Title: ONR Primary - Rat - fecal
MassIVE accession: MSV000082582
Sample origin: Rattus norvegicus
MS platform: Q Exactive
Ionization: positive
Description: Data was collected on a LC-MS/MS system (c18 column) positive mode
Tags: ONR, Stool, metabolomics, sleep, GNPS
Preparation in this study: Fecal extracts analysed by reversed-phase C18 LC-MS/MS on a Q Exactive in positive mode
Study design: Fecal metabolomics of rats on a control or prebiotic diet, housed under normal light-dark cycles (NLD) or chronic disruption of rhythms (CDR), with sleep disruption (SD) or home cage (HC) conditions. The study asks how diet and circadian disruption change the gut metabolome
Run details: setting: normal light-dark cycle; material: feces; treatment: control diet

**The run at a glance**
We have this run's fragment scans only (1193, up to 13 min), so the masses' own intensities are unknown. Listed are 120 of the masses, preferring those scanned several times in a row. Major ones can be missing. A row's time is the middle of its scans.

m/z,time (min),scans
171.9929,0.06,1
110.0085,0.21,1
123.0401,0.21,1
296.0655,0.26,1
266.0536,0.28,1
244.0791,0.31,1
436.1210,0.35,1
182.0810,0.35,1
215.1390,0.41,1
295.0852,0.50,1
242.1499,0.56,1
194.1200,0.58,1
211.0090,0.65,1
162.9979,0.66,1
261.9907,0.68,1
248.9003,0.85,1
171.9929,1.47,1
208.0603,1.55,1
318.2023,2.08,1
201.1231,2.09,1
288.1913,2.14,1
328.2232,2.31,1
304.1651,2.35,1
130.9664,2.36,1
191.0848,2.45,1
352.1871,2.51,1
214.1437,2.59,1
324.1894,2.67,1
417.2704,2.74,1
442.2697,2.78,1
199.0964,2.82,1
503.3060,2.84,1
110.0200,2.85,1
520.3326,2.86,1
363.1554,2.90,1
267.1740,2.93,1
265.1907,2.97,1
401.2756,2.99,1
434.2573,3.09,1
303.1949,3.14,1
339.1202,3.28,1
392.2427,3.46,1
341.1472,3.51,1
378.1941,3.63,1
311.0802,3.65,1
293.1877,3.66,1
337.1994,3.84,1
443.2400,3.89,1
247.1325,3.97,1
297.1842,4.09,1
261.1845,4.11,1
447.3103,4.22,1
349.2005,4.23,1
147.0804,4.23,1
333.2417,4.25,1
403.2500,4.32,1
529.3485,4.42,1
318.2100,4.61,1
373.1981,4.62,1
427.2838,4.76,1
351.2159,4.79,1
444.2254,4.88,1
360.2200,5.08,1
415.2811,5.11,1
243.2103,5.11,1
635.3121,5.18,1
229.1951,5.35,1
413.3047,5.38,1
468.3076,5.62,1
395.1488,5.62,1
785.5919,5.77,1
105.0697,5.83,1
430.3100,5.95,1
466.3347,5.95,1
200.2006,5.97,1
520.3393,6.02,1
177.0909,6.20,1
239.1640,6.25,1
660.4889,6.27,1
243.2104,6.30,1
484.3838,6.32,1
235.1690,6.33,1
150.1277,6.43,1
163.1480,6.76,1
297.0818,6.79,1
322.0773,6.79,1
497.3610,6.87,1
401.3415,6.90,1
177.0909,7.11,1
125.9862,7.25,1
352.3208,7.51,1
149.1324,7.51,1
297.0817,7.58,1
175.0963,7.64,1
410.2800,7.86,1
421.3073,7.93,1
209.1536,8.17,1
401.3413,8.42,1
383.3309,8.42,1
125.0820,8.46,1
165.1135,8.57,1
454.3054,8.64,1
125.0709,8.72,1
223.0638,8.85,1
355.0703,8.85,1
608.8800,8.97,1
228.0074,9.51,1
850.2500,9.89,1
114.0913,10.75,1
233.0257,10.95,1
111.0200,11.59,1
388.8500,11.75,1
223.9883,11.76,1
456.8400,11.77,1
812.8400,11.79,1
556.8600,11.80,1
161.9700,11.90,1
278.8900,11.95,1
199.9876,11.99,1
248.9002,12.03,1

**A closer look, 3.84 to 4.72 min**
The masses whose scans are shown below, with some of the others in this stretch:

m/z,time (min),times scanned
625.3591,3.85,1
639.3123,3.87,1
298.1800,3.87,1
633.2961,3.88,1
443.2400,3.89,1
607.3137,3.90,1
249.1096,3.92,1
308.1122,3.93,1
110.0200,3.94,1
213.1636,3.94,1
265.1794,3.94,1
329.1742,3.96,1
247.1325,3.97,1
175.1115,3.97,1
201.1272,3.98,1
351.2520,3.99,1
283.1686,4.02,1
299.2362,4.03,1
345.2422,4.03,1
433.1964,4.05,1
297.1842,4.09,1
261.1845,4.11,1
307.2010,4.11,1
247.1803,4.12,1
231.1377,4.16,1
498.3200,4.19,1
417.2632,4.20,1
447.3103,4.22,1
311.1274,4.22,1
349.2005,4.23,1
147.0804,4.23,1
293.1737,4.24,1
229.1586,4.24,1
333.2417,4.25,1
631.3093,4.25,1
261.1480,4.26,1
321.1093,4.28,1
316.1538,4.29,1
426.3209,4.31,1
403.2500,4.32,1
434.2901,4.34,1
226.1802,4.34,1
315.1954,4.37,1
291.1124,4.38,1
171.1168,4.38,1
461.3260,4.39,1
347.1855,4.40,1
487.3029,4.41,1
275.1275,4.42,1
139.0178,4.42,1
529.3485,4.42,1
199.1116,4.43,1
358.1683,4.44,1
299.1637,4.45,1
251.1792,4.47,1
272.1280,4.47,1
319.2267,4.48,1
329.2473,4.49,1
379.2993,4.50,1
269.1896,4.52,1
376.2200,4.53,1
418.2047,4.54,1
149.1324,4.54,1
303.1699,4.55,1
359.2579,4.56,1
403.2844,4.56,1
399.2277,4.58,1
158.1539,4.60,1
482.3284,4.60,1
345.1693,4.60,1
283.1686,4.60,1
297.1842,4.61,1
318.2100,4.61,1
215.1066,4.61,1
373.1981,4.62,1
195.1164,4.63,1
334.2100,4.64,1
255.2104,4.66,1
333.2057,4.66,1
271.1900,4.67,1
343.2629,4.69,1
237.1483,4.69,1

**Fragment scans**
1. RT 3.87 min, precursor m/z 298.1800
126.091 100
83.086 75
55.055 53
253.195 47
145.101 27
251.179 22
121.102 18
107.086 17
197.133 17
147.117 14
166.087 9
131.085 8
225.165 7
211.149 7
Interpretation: Ion formula probably C19H24NO2+.
Peak assignments:
225.165: C17H21+
197.133: C15H17+
166.087: C9H12NO2+
147.117: C11H15+
145.101: C11H13+
131.085: C10H11+
126.091: C7H12NO+
121.102: C9H13+
107.086: C8H11+
83.086: C6H11+
55.055: C4H7+

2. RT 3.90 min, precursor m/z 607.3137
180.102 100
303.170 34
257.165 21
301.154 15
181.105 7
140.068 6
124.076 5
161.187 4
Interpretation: Ion formula probably C33H43N4O7+.
Peak assignments:
303.170: C17H23N2O3+
257.165: C16H21N2O+
180.102: C10H14NO2+
124.076: C7H10NO+

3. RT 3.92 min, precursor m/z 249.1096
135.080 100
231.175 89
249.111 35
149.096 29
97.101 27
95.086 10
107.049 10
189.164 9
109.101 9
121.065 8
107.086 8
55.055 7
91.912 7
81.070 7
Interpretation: Ion formula probably C12H18NaO4+. This scan alone may not settle the call.
Peak assignments:
249.111: C12H18NaO4+ precursor
149.096: C10H13O+
135.080: C9H11O+
121.065: C8H9O+
109.101: C8H13+
107.086: C8H11+
107.049: C7H7O+
97.101: C7H13+
95.086: C7H11+
81.070: C6H9+
55.055: C4H7+

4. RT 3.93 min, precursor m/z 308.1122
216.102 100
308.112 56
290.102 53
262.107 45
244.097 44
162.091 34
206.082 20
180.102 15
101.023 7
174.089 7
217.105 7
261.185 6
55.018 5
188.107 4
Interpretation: Ion C15H18NO6+, likely [M+H]+ of C15H17NO6; structure open.
Peak assignments:
308.112: C15H18NO6+ precursor
290.102: C15H16NO5+
262.107: C14H16NO4+
244.097: C14H14NO3+
216.102: C13H14NO2+
206.082: C11H12NO3+
188.107: C12H14NO+
180.102: C10H14NO2+
162.091: C10H12NO+
101.023: C4H5O3+
55.018: C3H3O+

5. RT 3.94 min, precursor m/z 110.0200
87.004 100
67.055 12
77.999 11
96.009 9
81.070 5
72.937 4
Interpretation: Reads as inorganic or metal-containing ion. This scan alone may not settle the call.

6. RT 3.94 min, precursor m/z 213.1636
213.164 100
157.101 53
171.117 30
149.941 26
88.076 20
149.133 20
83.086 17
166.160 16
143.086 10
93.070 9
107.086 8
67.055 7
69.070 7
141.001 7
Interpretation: The ion is C16H21+.
Peak assignments:
213.164: C16H21+ precursor
171.117: C13H15+
157.101: C12H13+
149.133: C11H17+
143.086: C11H11+
107.086: C8H11+
93.070: C7H9+
83.086: C6H11+
69.070: C5H9+
67.055: C5H7+
Ranked candidates for C16H22O [M+H-H2O]+:
0.04 1,1,4a-trimethyl-3,4,9,9a-tetrahydro-2H-fluoren-9-ol, CC1(C)CCCC2(C)c3ccccc3C(O)C12
0.04 1,4a-dimethyl-2,3,4,9,10,10a-hexahydrophenanthren-1-ol, CC1(O)CCCC2(C)c3ccccc3CCC12
0.04 2,4a-dimethyl-1,3,4,9,10,10a-hexahydrophenanthren-2-ol, CC1(O)CCC2(C)c3ccccc3CCC2C1
0.88 something else

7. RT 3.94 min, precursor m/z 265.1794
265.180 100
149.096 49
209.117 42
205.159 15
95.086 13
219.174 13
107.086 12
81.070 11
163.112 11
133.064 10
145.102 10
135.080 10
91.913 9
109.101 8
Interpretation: The ion is C16H25O3+.
Peak assignments:
265.180: C16H25O3+ precursor
219.174: C15H23O+
209.117: C12H17O3+
205.159: C14H21O+
163.112: C11H15O+
149.096: C10H13O+
145.102: C11H13+
135.080: C9H11O+
133.064: C9H9O+
109.101: C8H13+
107.086: C8H11+
95.086: C7H11+
81.070: C6H9+

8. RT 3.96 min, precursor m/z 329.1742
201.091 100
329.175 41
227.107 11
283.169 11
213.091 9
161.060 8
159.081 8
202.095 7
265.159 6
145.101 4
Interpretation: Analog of 1,4a-dimethyl-9-oxo-7-propan-2-yl-3,4,10,10a-tetrahydro-2H-phenanthrene-1-carboxylic acid (CC(C)c1ccc2c(c1)C(=O)CC1C(C)(C(=O)O)CCCC21C); mass difference +13.9793, +O -H2. Formula C20H24O4, [M+H]+. Suggests CH2 oxidized to a carbonyl. The link is tentative.
Peak assignments:
329.175: C20H25O4+ precursor
283.169: C19H23O2+
265.159: C19H21O+
227.107: C15H15O2+
213.091: C14H13O2+
201.091: C13H13O2+
161.060: C10H9O2+

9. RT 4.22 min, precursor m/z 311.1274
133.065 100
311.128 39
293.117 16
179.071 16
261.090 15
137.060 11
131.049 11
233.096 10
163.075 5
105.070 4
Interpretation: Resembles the [M+H-H2O]+ spectrum of Enterolactone (O=C1OCC(Cc2cccc(O)c2)C1Cc1cccc(O)c1, m/z 281.1172); the precursor differs by +CH2O. Ion formula C19H19O4+. The formula is firmer than the structure.
Peak assignments:
311.128: C19H19O4+ precursor
293.117: C19H17O3+
179.071: C10H11O3+
163.075: C10H11O2+
137.060: C8H9O2+
133.065: C9H9O+
105.070: C8H9+

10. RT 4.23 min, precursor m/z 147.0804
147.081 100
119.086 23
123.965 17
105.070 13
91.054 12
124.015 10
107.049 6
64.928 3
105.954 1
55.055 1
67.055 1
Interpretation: The ion is C10H11O+.
Peak assignments:
147.081: C10H11O+ precursor
119.086: C9H11+
107.049: C7H7O+
105.070: C8H9+
91.054: C7H7+
67.055: C5H7+
55.055: C4H7+
Ranked candidates for C10H12O2 [M+H-H2O]+:
0.05 4-Isopropylbenzoic acid, CC(C)c1ccc(C(=O)O)cc1
0.03 Thymoquinone, CC1=CC(=O)C(C(C)C)=CC1=O
0.03 2,4,6-trimethylbenzoic acid, Cc1cc(C)c(C(=O)O)c(C)c1
0.89 something else

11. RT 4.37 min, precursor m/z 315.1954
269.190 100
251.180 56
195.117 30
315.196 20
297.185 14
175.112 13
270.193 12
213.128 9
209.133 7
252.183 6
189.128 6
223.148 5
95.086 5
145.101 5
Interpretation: The ion is C20H27O3+.
Peak assignments:
315.196: C20H27O3+ precursor
297.185: C20H25O2+
269.190: C19H25O+
251.180: C19H23+
223.148: C17H19+
213.128: C15H17O+
209.133: C16H17+
195.117: C15H15+
189.128: C13H17O+
175.112: C12H15O+
145.101: C11H13+
95.086: C7H11+

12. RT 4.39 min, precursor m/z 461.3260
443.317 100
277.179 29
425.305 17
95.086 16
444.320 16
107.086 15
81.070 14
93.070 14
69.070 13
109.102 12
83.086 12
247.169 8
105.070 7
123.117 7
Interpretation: The ion is C28H45O5+.
Peak assignments:
443.317: C28H43O4+
425.305: C28H41O3+
277.179: C17H25O3+
247.169: C16H23O2+
123.117: C9H15+
109.102: C8H13+
107.086: C8H11+
105.070: C8H9+
95.086: C7H11+
93.070: C7H9+
83.086: C6H11+
81.070: C6H9+
69.070: C5H9+

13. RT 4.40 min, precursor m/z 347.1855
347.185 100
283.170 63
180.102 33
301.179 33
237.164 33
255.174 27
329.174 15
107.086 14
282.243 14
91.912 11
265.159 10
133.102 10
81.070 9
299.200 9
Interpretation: The ion is C20H27O5+. Class: Prenol lipids.
Peak assignments:
347.185: C20H27O5+ precursor
329.174: C20H25O4+
301.179: C19H25O3+
283.170: C19H23O2+
265.159: C19H21O+
255.174: C18H23O+
237.164: C18H21+
133.102: C10H13+
107.086: C8H11+
81.070: C6H9+
Ranked candidates for C20H26O5 [M+H]+:
0.09 Gibberellin A37, C=C1CC23CC1CCC2C12CCC(O)C(C)(C(=O)OC1)C2C3C(=O)O
0.04 Macrocalin A, C=C1C(=O)C23CC1CCC2C12COC(O)C1C(C)(C)CCC2OC3=O
0.04 2beta-methyl-gibberellin A4, C=C1CC23CC1CCC2C12CC(C)C(O)C(C)(C(=O)O1)C2C3C(=O)O
0.03 1beta-methyl-gibberellin A4, C=C1CC23CC1CCC2C12OC(=O)C(C)(C(O)CC1C)C2C3C(=O)O
0.80 something else

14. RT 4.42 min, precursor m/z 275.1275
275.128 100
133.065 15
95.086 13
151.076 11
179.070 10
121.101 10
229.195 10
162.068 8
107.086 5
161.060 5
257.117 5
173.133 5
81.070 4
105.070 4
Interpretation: The ion is C16H19O4+.
Peak assignments:
275.128: C16H19O4+ precursor
257.117: C16H17O3+
179.070: C10H11O3+
173.133: C13H17+
162.068: C10H10O2+•
161.060: C10H9O2+
151.076: C9H11O2+
133.065: C9H9O+
121.101: C9H13+
107.086: C8H11+
105.070: C8H9+
95.086: C7H11+
81.070: C6H9+

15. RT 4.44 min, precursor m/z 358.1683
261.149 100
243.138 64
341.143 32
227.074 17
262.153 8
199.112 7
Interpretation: Ion C17H28NO5S+, likely [M+NH4]+ of C17H24O5S; structure open.
Peak assignments:
341.143: C17H25O5S+
261.149: C16H21O3+
243.138: C16H19O2+
227.074: C11H15O3S+
199.112: C14H15O+

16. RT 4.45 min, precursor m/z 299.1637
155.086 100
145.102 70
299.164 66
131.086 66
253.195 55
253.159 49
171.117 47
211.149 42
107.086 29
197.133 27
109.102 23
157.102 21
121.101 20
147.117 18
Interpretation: The ion is C19H23O3+.
Peak assignments:
299.164: C19H23O3+ precursor
253.159: C18H21O+
211.149: C16H19+
197.133: C15H17+
171.117: C13H15+
157.102: C12H13+
155.086: C12H11+
147.117: C11H15+
145.102: C11H13+
131.086: C10H11+
121.101: C9H13+
109.102: C8H13+
107.086: C8H11+

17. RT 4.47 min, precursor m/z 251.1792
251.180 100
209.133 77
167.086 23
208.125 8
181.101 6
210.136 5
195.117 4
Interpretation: The ion is C19H23+.
Peak assignments:
251.180: C19H23+ precursor
209.133: C16H17+
208.125: C16H16+•
195.117: C15H15+
181.101: C14H13+
167.086: C13H11+

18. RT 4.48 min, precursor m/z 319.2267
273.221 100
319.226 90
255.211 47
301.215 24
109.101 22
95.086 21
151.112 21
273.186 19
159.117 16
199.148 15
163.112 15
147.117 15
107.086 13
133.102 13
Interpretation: The ion is C20H31O3+.
Peak assignments:
319.226: C20H31O3+ precursor
301.215: C20H29O2+
273.221: C19H29O+
273.186: C18H25O2+
255.211: C19H27+
199.148: C15H19+
163.112: C11H15O+
159.117: C12H15+
151.112: C10H15O+
147.117: C11H15+
133.102: C10H13+
109.101: C8H13+
107.086: C8H11+
95.086: C7H11+

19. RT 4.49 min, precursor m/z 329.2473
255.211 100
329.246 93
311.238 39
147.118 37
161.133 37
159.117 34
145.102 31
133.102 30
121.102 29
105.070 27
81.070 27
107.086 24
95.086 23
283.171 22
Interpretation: The ion is C22H33O2+. Possibly formed in the source.
Peak assignments:
329.246: C22H33O2+ precursor
311.238: C22H31O+
255.211: C19H27+
161.133: C12H17+
159.117: C12H15+
147.118: C11H15+
145.102: C11H13+
133.102: C10H13+
121.102: C9H13+
107.086: C8H11+
105.070: C8H9+
95.086: C7H11+
81.070: C6H9+

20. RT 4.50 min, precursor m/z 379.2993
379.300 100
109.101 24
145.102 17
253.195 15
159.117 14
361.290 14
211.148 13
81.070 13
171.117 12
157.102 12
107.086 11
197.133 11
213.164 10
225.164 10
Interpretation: The ion is C27H39O+. Class: Steroids and steroid derivatives.
Peak assignments:
379.300: C27H39O+ precursor
361.290: C27H37+
253.195: C19H25+
225.164: C17H21+
213.164: C16H21+
211.148: C16H19+
197.133: C15H17+
171.117: C13H15+
159.117: C12H15+
157.102: C12H13+
145.102: C11H13+
109.101: C8H13+
107.086: C8H11+
81.070: C6H9+

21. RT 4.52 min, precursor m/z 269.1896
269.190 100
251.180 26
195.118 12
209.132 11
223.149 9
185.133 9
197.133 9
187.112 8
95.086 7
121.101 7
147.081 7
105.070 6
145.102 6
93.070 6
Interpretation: The ion is C19H25O+.
Peak assignments:
269.190: C19H25O+ precursor
251.180: C19H23+
223.149: C17H19+
209.132: C16H17+
197.133: C15H17+
195.118: C15H15+
187.112: C13H15O+
185.133: C14H17+
147.081: C10H11O+
145.102: C11H13+
121.101: C9H13+
105.070: C8H9+
95.086: C7H11+
93.070: C7H9+
Ranked candidates for C19H26O2 [M+H-H2O]+:
0.10 CC12CCC3C(=CC=C4CC(O)CCC43C)C1CCC2=O
0.06 CC1=CCCC2(C)C1CCC13C(=O)C4C(CC21)C4(C)C3O
0.05 C=C1C(=O)C23CC1CCC2C1(C)CCCC(=C)C1CC3O (in silico)
0.03 C=C(C)C1CCC(C)=CCCC(C)=CC(O)CC#CC1=O
0.76 something else

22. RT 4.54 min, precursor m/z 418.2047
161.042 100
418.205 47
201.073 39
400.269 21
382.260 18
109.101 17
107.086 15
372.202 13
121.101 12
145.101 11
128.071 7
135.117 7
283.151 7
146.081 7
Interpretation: The ion is C23H32NO4S+.
Peak assignments:
418.205: C23H32NO4S+ precursor
283.151: C19H23S+
201.073: C13H13S+
161.042: C10H9S+
146.081: C6H12NO3+
145.101: C11H13+
135.117: C10H15+
128.071: C6H10NO2+
121.101: C9H13+
109.101: C8H13+
107.086: C8H11+

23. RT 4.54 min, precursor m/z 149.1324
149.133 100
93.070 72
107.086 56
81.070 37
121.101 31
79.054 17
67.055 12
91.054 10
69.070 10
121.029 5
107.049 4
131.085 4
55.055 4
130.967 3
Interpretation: The ion is C11H17+.
Peak assignments:
149.133: C11H17+ precursor
121.101: C9H13+
107.086: C8H11+
93.070: C7H9+
91.054: C7H7+
81.070: C6H9+
79.054: C6H7+
69.070: C5H9+
67.055: C5H7+
55.055: C4H7+

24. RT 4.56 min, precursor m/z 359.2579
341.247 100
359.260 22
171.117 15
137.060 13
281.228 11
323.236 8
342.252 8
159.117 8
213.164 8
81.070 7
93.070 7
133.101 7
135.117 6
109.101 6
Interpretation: The ion is C23H35O3+.
Peak assignments:
359.260: C23H35O3+ precursor
341.247: C23H33O2+
323.236: C23H31O+
213.164: C16H21+
171.117: C13H15+
159.117: C12H15+
137.060: C8H9O2+
135.117: C10H15+
133.101: C10H13+
109.101: C8H13+
93.070: C7H9+
81.070: C6H9+

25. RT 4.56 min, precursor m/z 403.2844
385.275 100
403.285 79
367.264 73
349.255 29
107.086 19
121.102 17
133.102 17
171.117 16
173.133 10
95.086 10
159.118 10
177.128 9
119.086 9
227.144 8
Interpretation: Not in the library, but it fragments like Carda-5,20(22)-dienolide, 3,14-dihydroxy-, (3beta,9xi)- (CC12CCC(O)CC1=CCC1C2CCC2(C)C(C3=CC(=O)OC3)CCC12O) offset by +30.0470 = +C2H6. That gives C25H38O4 ([M+H]+). The link is tentative.
Peak assignments:
403.285: C25H39O4+ precursor
385.275: C25H37O3+
367.264: C25H35O2+
173.133: C13H17+
159.118: C12H15+
133.102: C10H13+
121.102: C9H13+
119.086: C9H11+
107.086: C8H11+
95.086: C7H11+

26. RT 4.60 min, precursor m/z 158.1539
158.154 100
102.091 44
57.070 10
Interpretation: Ion C9H20NO+, likely [M+H]+ of C9H19NO; structure open.
Peak assignments:
158.154: C9H20NO+ precursor
102.091: C5H12NO+
57.070: C4H9+

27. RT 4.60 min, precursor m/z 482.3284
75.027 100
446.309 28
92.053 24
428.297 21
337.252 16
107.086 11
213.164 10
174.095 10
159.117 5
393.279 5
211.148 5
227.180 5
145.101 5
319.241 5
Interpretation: Ion C27H48NO4S+, likely [M+H]+ of C27H47NO4S; structure open.
Peak assignments:
446.309: C27H44NO2S+
428.297: C27H42NOS+
337.252: C24H33O+
319.241: C24H31+
227.180: C17H23+
213.164: C16H21+
211.148: C16H19+
174.095: C8H16NOS+
159.117: C12H15+
145.101: C11H13+
107.086: C8H11+
92.053: C3H10NS+
75.027: C3H7S+
Ranked candidates for C27H47NO4S [M+H]+:
0.45 CSCCNC(=O)CCC(C)C1CCC2C3C(O)CC4CC(O)CCC4(C)C3CC(O)C12C
0.14 CSCCNC(=O)CCC(C)C1CCC2C3C(O)C(O)C4CC(O)CCC4(C)C3CCC12C
0.03 CSCCNC(=O)CCC(C)C1C(O)CC2C3C(O)CC4CC(O)CCC4(C)C3CCC21C (in silico)
0.38 something else

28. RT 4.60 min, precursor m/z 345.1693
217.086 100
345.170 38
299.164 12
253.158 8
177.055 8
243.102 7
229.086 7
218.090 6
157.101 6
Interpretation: The ion is C20H25O5+.
Peak assignments:
345.170: C20H25O5+ precursor
299.164: C19H23O3+
253.158: C18H21O+
243.102: C15H15O3+
229.086: C14H13O3+
217.086: C13H13O3+
177.055: C10H9O3+
157.101: C12H13+

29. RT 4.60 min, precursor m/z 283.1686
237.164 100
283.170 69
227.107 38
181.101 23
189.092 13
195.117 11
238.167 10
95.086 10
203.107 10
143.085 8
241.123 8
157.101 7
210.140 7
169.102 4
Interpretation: The ion is C19H23O2+.
Peak assignments:
283.170: C19H23O2+ precursor
241.123: C16H17O2+
237.164: C18H21+
227.107: C15H15O2+
203.107: C13H15O2+
195.117: C15H15+
189.092: C12H13O2+
181.101: C14H13+
169.102: C13H13+
157.101: C12H13+
143.085: C11H11+
95.086: C7H11+

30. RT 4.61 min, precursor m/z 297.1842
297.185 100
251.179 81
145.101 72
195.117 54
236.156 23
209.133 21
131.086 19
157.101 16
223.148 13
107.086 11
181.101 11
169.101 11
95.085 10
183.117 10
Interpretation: The ion is C20H25O2+.
Peak assignments:
297.185: C20H25O2+ precursor
251.179: C19H23+
236.156: C18H20+•
223.148: C17H19+
209.133: C16H17+
195.117: C15H15+
183.117: C14H15+
181.101: C14H13+
169.101: C13H13+
157.101: C12H13+
145.101: C11H13+
131.086: C10H11+
107.086: C8H11+
95.085: C7H11+

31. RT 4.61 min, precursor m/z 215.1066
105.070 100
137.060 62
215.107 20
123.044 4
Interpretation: The ion is C14H15O2+.
Peak assignments:
215.107: C14H15O2+ precursor
137.060: C8H9O2+
123.044: C7H7O2+
105.070: C8H9+

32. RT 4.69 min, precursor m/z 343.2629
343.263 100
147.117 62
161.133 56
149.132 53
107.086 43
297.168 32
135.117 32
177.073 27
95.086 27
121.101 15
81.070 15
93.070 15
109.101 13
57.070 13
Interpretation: The ion is C23H35O2+.
Peak assignments:
343.263: C23H35O2+ precursor
161.133: C12H17+
149.132: C11H17+
147.117: C11H15+
135.117: C10H15+
121.101: C9H13+
109.101: C8H13+
107.086: C8H11+
95.086: C7H11+
93.070: C7H9+
81.070: C6H9+
57.070: C4H9+

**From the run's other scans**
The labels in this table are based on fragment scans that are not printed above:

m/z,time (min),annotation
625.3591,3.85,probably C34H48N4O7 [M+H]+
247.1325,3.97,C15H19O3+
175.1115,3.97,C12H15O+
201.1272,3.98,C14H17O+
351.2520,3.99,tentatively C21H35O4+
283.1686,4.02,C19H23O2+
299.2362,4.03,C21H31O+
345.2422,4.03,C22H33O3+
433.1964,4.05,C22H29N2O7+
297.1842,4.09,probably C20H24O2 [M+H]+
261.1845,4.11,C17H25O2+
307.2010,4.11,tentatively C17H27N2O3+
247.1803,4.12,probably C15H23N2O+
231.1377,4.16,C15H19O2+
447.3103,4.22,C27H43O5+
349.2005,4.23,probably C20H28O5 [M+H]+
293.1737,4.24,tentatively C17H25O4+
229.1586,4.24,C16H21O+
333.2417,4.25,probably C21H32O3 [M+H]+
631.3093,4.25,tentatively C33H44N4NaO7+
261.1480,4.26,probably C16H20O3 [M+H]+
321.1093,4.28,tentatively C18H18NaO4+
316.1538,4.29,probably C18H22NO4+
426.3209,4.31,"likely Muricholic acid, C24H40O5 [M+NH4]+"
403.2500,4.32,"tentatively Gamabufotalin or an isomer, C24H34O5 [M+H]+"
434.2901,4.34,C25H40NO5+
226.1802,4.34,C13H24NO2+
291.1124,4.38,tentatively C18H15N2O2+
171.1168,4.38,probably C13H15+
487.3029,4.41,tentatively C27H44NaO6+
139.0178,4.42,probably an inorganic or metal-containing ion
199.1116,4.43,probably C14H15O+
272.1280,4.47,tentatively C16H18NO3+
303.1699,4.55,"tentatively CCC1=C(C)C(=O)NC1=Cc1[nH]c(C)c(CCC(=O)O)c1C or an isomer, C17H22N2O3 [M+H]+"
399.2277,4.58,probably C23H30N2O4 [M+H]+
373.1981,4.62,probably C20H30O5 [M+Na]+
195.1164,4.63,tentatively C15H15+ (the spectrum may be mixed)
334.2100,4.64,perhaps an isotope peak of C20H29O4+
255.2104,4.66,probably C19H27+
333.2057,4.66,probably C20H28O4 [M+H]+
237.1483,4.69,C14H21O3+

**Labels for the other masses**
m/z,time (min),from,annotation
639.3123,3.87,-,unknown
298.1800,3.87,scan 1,tentatively C19H24NO2+
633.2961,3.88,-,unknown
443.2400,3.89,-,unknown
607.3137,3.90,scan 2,tentatively C33H43N4O7+
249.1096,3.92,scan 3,tentatively C12H18NaO4+
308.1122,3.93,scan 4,probably C15H17NO6 [M+H]+
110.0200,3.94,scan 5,probably an inorganic or metal-containing ion
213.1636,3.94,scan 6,C16H21+
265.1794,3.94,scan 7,C16H25O3+
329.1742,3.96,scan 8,probably C20H24O4 [M+H]+
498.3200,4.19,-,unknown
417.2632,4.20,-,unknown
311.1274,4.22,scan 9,C19H19O4+
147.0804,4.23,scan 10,C10H11O+
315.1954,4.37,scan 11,C20H27O3+
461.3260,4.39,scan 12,C28H45O5+
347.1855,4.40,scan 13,C20H27O5+
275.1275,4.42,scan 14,C16H19O4+
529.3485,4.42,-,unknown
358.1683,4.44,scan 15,probably C17H24O5S [M+NH4]+
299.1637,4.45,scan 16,C19H23O3+
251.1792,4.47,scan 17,C19H23+
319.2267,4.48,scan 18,C20H31O3+
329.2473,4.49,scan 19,C22H33O2+
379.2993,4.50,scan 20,C27H39O+
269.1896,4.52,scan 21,C19H25O+
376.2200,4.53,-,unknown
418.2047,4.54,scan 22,C23H32NO4S+
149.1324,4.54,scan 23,C11H17+
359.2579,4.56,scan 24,C23H35O3+
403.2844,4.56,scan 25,probably C25H38O4 [M+H]+
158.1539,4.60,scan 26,probably C9H19NO [M+H]+
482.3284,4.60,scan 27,probably C27H47NO4S [M+H]+
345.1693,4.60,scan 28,C20H25O5+
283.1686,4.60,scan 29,C19H23O2+
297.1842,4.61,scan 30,C20H25O2+
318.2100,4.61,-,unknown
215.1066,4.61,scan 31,C14H15O2+
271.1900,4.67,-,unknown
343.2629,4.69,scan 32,C23H35O2+